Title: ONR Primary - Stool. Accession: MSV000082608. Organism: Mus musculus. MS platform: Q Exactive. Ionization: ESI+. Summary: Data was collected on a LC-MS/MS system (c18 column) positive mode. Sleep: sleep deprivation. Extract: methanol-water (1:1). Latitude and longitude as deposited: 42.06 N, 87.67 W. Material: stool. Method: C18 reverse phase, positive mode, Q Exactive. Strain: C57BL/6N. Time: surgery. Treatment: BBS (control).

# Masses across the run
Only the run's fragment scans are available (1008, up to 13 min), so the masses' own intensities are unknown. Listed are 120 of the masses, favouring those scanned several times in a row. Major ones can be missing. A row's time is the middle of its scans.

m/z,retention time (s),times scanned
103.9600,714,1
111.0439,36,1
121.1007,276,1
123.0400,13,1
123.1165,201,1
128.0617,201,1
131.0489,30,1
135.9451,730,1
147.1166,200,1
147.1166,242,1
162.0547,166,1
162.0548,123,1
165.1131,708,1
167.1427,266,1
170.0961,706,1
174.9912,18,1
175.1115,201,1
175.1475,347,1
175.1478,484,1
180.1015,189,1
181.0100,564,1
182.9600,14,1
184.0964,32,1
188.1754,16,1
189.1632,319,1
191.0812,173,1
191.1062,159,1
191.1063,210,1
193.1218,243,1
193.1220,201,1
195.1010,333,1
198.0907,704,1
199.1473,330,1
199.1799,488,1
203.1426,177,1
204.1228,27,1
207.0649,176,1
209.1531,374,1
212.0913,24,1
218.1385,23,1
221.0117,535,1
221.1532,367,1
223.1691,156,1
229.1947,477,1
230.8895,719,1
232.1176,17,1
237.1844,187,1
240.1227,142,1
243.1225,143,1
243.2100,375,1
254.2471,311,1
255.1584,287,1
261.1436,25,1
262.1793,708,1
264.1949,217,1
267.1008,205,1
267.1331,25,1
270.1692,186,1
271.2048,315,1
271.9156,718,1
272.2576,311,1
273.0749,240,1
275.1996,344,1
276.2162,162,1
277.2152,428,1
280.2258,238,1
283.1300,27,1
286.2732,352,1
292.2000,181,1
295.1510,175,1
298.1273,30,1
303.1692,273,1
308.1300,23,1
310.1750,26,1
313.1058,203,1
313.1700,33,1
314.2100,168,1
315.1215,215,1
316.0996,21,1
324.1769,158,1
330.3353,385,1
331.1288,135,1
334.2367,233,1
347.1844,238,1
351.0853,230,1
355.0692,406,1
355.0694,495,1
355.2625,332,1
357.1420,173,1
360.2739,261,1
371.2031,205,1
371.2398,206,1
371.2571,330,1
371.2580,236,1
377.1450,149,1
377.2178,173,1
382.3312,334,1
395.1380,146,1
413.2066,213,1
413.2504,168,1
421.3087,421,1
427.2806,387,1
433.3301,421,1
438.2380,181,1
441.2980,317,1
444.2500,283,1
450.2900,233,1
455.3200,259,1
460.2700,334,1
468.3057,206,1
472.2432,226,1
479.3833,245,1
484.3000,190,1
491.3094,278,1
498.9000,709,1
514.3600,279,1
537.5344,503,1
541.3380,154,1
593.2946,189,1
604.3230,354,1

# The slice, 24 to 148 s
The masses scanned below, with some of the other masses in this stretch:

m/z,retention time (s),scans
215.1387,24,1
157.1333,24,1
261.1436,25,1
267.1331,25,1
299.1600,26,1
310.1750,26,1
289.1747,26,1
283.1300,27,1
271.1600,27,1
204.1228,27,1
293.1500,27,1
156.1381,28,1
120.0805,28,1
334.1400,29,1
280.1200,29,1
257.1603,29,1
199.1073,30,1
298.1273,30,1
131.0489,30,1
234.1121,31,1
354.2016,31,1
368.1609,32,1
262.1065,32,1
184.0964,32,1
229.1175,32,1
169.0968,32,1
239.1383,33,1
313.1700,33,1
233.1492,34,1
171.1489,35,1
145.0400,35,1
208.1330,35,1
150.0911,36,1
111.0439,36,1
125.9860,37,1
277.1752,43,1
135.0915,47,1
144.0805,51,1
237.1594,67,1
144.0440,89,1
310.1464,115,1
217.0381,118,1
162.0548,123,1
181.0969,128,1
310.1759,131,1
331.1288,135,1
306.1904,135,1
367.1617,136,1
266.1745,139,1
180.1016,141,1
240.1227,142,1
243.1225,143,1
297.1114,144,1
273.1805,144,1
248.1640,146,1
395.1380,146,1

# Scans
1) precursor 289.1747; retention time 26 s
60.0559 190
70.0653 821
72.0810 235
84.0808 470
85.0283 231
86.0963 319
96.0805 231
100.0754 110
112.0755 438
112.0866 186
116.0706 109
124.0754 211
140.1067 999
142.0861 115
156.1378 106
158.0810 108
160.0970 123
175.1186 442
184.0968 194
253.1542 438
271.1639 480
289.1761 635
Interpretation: Best ion formula, uncertain: C13H25N2O5+. This scan alone may not settle the call. (p = 0.70).
Peaks:
70.0653: C4H8N+
72.0810: C4H10N+
84.0808: C5H10N+
85.0283: C4H5O2+
86.0963: C5H12N+
96.0805: C6H10N+
100.0754: C5H10NO+
112.0755: C6H10NO+
116.0706: C5H10NO2+
124.0754: C7H10NO+
140.1067: C8H14NO+
142.0861: C7H12NO2+
156.1378: C9H18NO+
158.0810: C7H12NO3+
160.0970: C7H14NO3+
184.0968: C9H14NO3+
253.1542: C13H21N2O3+
271.1639: C13H23N2O4+
289.1761: C13H25N2O5+ precursor

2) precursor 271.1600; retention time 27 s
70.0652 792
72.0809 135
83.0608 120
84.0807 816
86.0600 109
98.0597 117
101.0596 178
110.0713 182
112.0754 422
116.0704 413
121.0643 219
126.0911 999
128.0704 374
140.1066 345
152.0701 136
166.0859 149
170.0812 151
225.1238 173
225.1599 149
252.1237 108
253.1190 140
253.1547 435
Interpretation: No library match. No formula scored well. By mass alone: 140.1066 C8H14NO+, 126.0911 C7H12NO+, 112.0754 C6H10NO+, 98.0597 C5H8NO+, 86.0600 C4H8NO+, 84.0807 C5H10N+, 83.0608 C4H7N2+, 72.0809 C4H10N+, 70.0652 C4H8N+.

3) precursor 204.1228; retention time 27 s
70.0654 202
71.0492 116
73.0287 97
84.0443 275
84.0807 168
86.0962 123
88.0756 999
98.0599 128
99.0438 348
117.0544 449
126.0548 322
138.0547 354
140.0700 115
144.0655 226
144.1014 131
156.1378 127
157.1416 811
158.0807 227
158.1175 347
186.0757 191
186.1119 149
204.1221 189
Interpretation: Ion formula C9H18NO4+; adduct and structure open. (p = 1.00).
Peaks:
70.0654: C4H8N+
71.0492: C4H7O+
73.0287: C3H5O2+
84.0443: C4H6NO+
84.0807: C5H10N+
86.0962: C5H12N+
88.0756: C4H10NO+
98.0599: C5H8NO+
99.0438: C5H7O2+
117.0544: C5H9O3+
126.0548: C6H8NO2+
138.0547: C7H8NO2+
140.0700: C7H10NO2+
144.0655: C6H10NO3+
144.1014: C7H14NO2+
158.0807: C7H12NO3+
158.1175: C8H16NO2+
186.1119: C9H16NO3+
204.1221: C9H18NO4+ precursor

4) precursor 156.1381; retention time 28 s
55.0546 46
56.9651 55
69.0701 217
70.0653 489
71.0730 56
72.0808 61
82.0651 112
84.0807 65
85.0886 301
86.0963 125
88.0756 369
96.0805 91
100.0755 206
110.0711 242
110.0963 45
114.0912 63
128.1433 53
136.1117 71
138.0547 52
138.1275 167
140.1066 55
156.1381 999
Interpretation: C9H18NO+; most likely C9H17NO as [M+H]+. No structure assigned. (p = 0.78).
Peaks:
55.0546: C4H7+
69.0701: C5H9+
70.0653: C4H8N+
72.0808: C4H10N+
82.0651: C5H8N+
84.0807: C5H10N+
86.0963: C5H12N+
88.0756: C4H10NO+
96.0805: C6H10N+
100.0755: C5H10NO+
110.0963: C7H12N+
114.0912: C6H12NO+
128.1433: C8H18N+
138.1275: C9H16N+
140.1066: C8H14NO+
156.1381: C9H18NO+ precursor

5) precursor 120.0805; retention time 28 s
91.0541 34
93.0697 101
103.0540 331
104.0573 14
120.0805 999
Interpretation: Ion formula C8H10N+; adduct and structure open. (p = 1.00).
Peaks:
91.0541: C7H7+
93.0697: C7H9+
103.0540: C8H7+
120.0805: C8H10N+ precursor

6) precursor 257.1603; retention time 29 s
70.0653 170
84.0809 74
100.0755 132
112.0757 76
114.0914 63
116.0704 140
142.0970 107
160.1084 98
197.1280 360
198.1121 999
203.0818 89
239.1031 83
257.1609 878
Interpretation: C11H21N4O3+; most likely C11H20N4O3 as [M+H]+. No structure assigned. (p = 0.96). Likely class: Carboxylic acids and derivatives.
Chance of each structure for C11H20N4O3 [M+H]+:
N=C(N)NCCCCC(=O)N1CCCC1C(=O)O (in silico) 0.20
other 0.80
Peaks:
70.0653: C4H8N+
84.0809: C5H10N+
100.0755: C5H10NO+
112.0757: C6H10NO+
114.0914: C6H12NO+
116.0704: C5H10NO2+
142.0970: C6H12N3O+
160.1084: C6H14N3O2+
197.1280: C10H17N2O2+
198.1121: C10H16NO3+
257.1609: C11H21N4O3+ precursor

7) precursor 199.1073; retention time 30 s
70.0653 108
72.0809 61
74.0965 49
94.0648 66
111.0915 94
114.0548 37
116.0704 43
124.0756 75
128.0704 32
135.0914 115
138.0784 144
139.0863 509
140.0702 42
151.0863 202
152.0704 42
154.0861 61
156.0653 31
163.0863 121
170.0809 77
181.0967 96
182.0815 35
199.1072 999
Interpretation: Ion formula C9H15N2O3+; adduct and structure open. (p = 1.00).
Peaks:
70.0653: C4H8N+
72.0809: C4H10N+
74.0965: C4H12N+
94.0648: C6H8N+
111.0915: C6H11N2+
114.0548: C5H8NO2+
116.0704: C5H10NO2+
124.0756: C7H10NO+
128.0704: C6H10NO2+
135.0914: C8H11N2+
138.0784: C7H10N2O+•
139.0863: C7H11N2O+
140.0702: C7H10NO2+
151.0863: C8H11N2O+
152.0704: C8H10NO2+
154.0861: C8H12NO2+
156.0653: C7H10NO3+
163.0863: C9H11N2O+
170.0809: C8H12NO3+
181.0967: C9H13N2O2+
182.0815: C9H12NO3+
199.1072: C9H15N2O3+ precursor

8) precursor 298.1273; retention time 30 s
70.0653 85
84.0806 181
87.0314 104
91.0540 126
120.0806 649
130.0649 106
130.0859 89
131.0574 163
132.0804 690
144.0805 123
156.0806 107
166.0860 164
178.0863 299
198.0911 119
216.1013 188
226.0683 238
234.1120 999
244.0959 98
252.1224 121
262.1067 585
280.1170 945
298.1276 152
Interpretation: C14H20NO6+; most likely C14H19NO6 as [M+H]+. No structure assigned. (p = 0.96).
Chance of each structure for C14H19NO6 [M+H]+:
O=C(O)C(Cc1ccccc1)NCC1(O)OCC(O)C1O 0.24
O=C(O)C(Cc1ccccc1)NCC(=O)C(O)C(O)CO 0.19
other 0.57
Peaks:
70.0653: C4H8N+
84.0806: C5H10N+
91.0540: C7H7+
120.0806: C8H10N+
130.0649: C9H8N+
130.0859: C6H12NO2+
132.0804: C9H10N+
144.0805: C10H10N+
156.0806: C11H10N+
166.0860: C9H12NO2+
178.0863: C10H12NO2+
198.0911: C13H12NO+
216.1013: C13H14NO2+
234.1120: C13H16NO3+
244.0959: C14H14NO3+
252.1224: C13H18NO4+
262.1067: C14H16NO4+
280.1170: C14H18NO5+
298.1276: C14H20NO6+ precursor

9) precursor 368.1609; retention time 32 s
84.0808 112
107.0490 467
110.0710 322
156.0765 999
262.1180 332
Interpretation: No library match. Ranked ion formulas (unconfirmed): C20H22N3O4+, score 0.14. By mass alone: 156.0765 C6H10N3O2+, 110.0710 C5H8N3+, 107.0490 C7H7O+, 84.0808 C5H10N+.

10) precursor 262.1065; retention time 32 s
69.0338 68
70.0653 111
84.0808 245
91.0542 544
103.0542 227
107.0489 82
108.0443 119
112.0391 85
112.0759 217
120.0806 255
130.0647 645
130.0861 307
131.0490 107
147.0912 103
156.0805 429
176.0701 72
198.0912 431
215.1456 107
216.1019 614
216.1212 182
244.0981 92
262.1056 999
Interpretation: Elutes with scan 8, and together they fit one molecule, C14H19NO6, as [M+H]+ there and [M+H-2H2O]+ here. That would make the ion C14H16NO4+.
Peaks:
69.0338: C4H5O+
70.0653: C4H8N+
84.0808: C5H10N+
91.0542: C7H7+
103.0542: C8H7+
107.0489: C7H7O+
108.0443: C6H6NO+
112.0391: C5H6NO2+
112.0759: C6H10NO+
120.0806: C8H10N+
130.0647: C9H8N+
130.0861: C6H12NO2+
131.0490: C9H7O+
156.0805: C11H10N+
176.0701: C10H10NO2+
198.0912: C13H12NO+
216.1019: C13H14NO2+
262.1056: C14H16NO4+ precursor

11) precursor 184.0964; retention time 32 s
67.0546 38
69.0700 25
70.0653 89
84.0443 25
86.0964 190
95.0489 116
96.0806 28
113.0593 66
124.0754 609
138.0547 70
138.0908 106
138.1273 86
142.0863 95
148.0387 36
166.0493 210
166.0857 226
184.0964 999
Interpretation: Ion formula C9H14NO3+; adduct and structure open. May be an in-source fragment. (p = 1.00).
Peaks:
67.0546: C5H7+
69.0700: C5H9+
70.0653: C4H8N+
84.0443: C4H6NO+
86.0964: C5H12N+
95.0489: C6H7O+
96.0806: C6H10N+
113.0593: C6H9O2+
124.0754: C7H10NO+
138.0547: C7H8NO2+
138.0908: C8H12NO+
142.0863: C7H12NO2+
166.0857: C9H12NO2+
184.0964: C9H14NO3+ precursor

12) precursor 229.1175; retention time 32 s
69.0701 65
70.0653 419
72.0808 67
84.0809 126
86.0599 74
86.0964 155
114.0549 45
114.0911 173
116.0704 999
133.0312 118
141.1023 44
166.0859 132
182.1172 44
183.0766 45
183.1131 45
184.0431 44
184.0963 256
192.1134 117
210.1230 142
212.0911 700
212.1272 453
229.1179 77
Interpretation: C10H17N2O4+; most likely C10H16N2O4 as [M+H]+. No structure assigned. (p = 0.98).
Chance of each structure for C10H16N2O4 [M+H]+:
CC(CC(N)=O)C(=O)N1CCCC1C(=O)O 0.33
NC(=O)CCCC(=O)N1CCCC1C(=O)O (in silico) 0.03
other 0.64
Peaks:
69.0701: C5H9+
70.0653: C4H8N+
72.0808: C4H10N+
84.0809: C5H10N+
86.0599: C4H8NO+
86.0964: C5H12N+
114.0549: C5H8NO2+
114.0911: C6H12NO+
116.0704: C5H10NO2+
141.1023: C7H13N2O+
166.0859: C9H12NO2+
183.0766: C8H11N2O3+
183.1131: C9H15N2O2+
184.0963: C9H14NO3+
212.0911: C10H14NO4+
229.1179: C10H17N2O4+ precursor

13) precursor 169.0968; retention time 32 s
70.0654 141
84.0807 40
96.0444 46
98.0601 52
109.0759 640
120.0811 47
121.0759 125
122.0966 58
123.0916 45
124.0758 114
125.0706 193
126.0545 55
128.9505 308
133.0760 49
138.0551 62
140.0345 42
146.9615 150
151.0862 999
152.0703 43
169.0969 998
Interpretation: C8H13N2O2+; most likely C8H12N2O2 as [M+H]+. No structure assigned. (p = 0.81).
Peaks:
70.0654: C4H8N+
84.0807: C5H10N+
96.0444: C5H6NO+
98.0601: C5H8NO+
109.0759: C6H9N2+
121.0759: C7H9N2+
123.0916: C7H11N2+
124.0758: C7H10NO+
125.0706: C6H9N2O+
126.0545: C6H8NO2+
133.0760: C8H9N2+
138.0551: C7H8NO2+
151.0862: C8H11N2O+
152.0703: C8H10NO2+
169.0969: C8H13N2O2+ precursor

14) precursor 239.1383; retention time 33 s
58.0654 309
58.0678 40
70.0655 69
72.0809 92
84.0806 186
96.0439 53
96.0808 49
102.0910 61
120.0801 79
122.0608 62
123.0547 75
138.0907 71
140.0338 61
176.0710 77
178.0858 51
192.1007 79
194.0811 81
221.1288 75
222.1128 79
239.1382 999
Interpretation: Ion formula C12H19N2O3+; adduct and structure open. (p = 0.99).
Peaks:
58.0654: C3H8N+
70.0655: C4H8N+
72.0809: C4H10N+
84.0806: C5H10N+
96.0439: C5H6NO+
96.0808: C6H10N+
102.0910: C5H12NO+
120.0801: C8H10N+
123.0547: C6H7N2O+
138.0907: C8H12NO+
140.0338: C6H6NO3+
176.0710: C10H10NO2+
178.0858: C10H12NO2+
192.1007: C11H14NO2+
194.0811: C10H12NO3+
221.1288: C12H17N2O2+
222.1128: C12H16NO3+
239.1382: C12H19N2O3+ precursor

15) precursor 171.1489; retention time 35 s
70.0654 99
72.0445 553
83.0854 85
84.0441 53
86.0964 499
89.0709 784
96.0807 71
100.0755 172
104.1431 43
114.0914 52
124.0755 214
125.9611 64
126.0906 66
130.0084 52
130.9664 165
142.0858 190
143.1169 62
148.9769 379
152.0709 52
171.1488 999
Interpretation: C9H19N2O+; most likely C9H18N2O as [M+H]+. No structure assigned. (p = 0.94).
Chance of each structure for C9H18N2O [M+H]+:
3-Cyclohexyl-1,1-dimethylurea, CN(C)C(=O)NC1CCCCC1 0.10
other 0.90
Peaks:
70.0654: C4H8N+
72.0445: C3H6NO+
83.0854: C6H11+
84.0441: C4H6NO+
86.0964: C5H12N+
89.0709: C3H9N2O+
96.0807: C6H10N+
100.0755: C5H10NO+
114.0914: C6H12NO+
126.0906: C7H12NO+
143.1169: C7H15N2O+
171.1488: C9H19N2O+ precursor

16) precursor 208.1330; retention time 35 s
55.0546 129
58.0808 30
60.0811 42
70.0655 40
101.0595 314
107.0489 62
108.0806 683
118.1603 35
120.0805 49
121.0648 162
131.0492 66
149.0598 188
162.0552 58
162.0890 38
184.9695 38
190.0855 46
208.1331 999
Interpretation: Ion formula C12H18NO2+; adduct and structure open. (p = 1.00).
Peaks:
55.0546: C4H7+
60.0811: C3H10N+
70.0655: C4H8N+
101.0595: C5H9O2+
107.0489: C7H7O+
108.0806: C7H10N+
120.0805: C8H10N+
121.0648: C8H9O+
131.0492: C9H7O+
149.0598: C9H9O2+
208.1331: C12H18NO2+ precursor

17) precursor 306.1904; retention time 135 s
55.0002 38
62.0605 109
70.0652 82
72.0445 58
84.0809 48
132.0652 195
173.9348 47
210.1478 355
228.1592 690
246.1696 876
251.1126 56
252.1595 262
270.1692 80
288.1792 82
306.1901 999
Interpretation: C14H28NO6+; most likely C14H27NO6 as [M+H]+. No structure assigned. (p = 0.99).
Peaks:
62.0605: C2H8NO+
70.0652: C4H8N+
72.0445: C3H6NO+
84.0809: C5H10N+
132.0652: C5H10NO3+
210.1478: C12H20NO2+
228.1592: C12H22NO3+
246.1696: C12H24NO4+
252.1595: C14H22NO3+
270.1692: C14H24NO4+
288.1792: C14H26NO5+
306.1901: C14H28NO6+ precursor

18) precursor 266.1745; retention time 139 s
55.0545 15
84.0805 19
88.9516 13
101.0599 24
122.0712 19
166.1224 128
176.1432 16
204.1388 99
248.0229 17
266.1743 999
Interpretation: Ion formula C15H24NO3+; adduct and structure open. (p = 0.99).
Peaks:
55.0545: C4H7+
84.0805: C5H10N+
101.0599: C5H9O2+
166.1224: C10H16NO+
176.1432: C12H18N+
204.1388: C13H18NO+
266.1743: C15H24NO3+ precursor

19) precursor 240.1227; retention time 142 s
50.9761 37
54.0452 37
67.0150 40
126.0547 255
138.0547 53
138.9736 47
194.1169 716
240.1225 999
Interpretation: C12H18NO4+; most likely C12H17NO4 as [M+H]+. No structure assigned. (p = 0.97).
Chance of each structure for C12H17NO4 [M+H]+:
Cc1c(O)c(=O)ccn1C(CC(C)C)C(=O)O 0.14
Cc1cc(O)cc(=O)n1C(CC(C)C)C(=O)O 0.10
CCC(C)C(C(=O)O)n1ccc(=O)c(O)c1C 0.04
other 0.72
Peaks:
126.0547: C6H8NO2+
138.0547: C7H8NO2+
194.1169: C11H16NO2+
240.1225: C12H18NO4+ precursor

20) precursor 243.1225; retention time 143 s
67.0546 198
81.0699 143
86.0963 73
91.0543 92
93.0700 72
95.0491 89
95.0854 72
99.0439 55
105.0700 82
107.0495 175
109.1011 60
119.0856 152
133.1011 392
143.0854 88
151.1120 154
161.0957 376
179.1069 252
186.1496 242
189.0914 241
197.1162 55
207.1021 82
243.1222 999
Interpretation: C12H19O5+ fits the precursor's mass; [M+H]+ of C12H18O5. Structure not assigned.
Peaks:
67.0546: C5H7+
81.0699: C6H9+
91.0543: C7H7+
93.0700: C7H9+
95.0491: C6H7O+
95.0854: C7H11+
99.0439: C5H7O2+
105.0700: C8H9+
107.0495: C7H7O+
109.1011: C8H13+
119.0856: C9H11+
133.1011: C10H13+
143.0854: C11H11+
151.1120: C10H15O+
161.0957: C11H13O+
179.1069: C11H15O2+
189.0914: C12H13O2+
197.1162: C11H17O3+
207.1021: C12H15O3+
243.1222: C12H19O5+ precursor

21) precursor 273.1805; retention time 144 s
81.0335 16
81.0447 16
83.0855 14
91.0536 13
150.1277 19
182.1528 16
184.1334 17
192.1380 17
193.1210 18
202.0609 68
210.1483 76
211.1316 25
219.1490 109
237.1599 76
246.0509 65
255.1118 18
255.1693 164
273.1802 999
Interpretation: C13H25N2O4+; most likely C13H24N2O4 as [M+H]+. No structure assigned. (p = 0.87).
Peaks:
81.0335: C5H5O+
81.0447: C4H5N2+
83.0855: C6H11+
91.0536: C7H7+
150.1277: C10H16N+
182.1528: C11H20NO+
184.1334: C10H18NO2+
192.1380: C12H18NO+
193.1210: C12H17O2+
210.1483: C12H20NO2+
211.1316: C12H19O3+
219.1490: C13H19N2O+
237.1599: C13H21N2O2+
255.1693: C13H23N2O3+
273.1802: C13H25N2O4+ precursor

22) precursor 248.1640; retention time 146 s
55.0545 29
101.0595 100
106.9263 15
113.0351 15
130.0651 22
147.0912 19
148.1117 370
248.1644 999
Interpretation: Ion formula C15H22NO2+; adduct and structure open. (p = 1.00).
Peaks:
55.0545: C4H7+
101.0595: C5H9O2+
130.0651: C9H8N+
148.1117: C10H14N+
248.1644: C15H22NO2+ precursor

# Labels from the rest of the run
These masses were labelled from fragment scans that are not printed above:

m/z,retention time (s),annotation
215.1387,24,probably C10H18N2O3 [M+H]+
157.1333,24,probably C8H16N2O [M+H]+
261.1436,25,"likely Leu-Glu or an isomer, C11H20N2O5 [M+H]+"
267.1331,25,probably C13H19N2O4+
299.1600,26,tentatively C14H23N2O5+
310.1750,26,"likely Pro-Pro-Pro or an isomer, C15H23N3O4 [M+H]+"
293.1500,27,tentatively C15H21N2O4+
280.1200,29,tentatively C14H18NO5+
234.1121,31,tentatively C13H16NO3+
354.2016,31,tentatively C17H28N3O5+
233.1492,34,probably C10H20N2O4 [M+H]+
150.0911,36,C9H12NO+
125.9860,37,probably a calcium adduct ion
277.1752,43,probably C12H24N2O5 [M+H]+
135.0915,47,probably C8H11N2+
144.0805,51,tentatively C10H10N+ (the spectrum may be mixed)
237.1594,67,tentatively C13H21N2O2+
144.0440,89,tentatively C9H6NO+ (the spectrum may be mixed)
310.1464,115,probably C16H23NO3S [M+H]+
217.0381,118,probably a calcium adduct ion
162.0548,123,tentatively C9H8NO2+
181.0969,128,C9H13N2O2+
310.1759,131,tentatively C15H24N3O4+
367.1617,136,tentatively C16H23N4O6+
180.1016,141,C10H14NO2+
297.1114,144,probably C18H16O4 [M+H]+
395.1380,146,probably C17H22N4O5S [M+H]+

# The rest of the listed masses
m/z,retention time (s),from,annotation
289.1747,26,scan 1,tentatively C13H25N2O5+
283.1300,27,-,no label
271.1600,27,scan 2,no label
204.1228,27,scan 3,C9H18NO4+
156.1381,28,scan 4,probably C9H17NO [M+H]+
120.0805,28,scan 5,C8H10N+
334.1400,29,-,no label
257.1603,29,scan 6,probably C11H20N4O3 [M+H]+
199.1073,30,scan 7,C9H15N2O3+
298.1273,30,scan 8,probably C14H19NO6 [M+H]+
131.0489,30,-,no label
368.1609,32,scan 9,no label
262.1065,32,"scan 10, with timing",probably [M+H-2H2O]+ of the molecule that gives 298.1273 (C14H19NO6)
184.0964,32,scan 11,C9H14NO3+
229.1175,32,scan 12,probably C10H16N2O4 [M+H]+
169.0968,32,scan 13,probably C8H12N2O2 [M+H]+
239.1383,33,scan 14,C12H19N2O3+
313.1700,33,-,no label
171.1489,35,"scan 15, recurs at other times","probably C9H18N2O [M+H]+ (perhaps background, or a peak's tail)"
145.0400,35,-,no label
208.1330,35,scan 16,C12H18NO2+
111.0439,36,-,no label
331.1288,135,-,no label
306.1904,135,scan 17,probably C14H27NO6 [M+H]+
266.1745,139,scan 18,C15H24NO3+
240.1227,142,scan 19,probably C12H17NO4 [M+H]+
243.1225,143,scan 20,probably C12H18O5 [M+H]+
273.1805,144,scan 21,probably C13H24N2O4 [M+H]+
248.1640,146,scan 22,C15H22NO2+

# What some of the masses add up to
- At 30 s, 2 masses probably come from one molecule, C14H19NO6: 298.1273 [M+H]+ and 262.1065 [M+H-2H2O]+.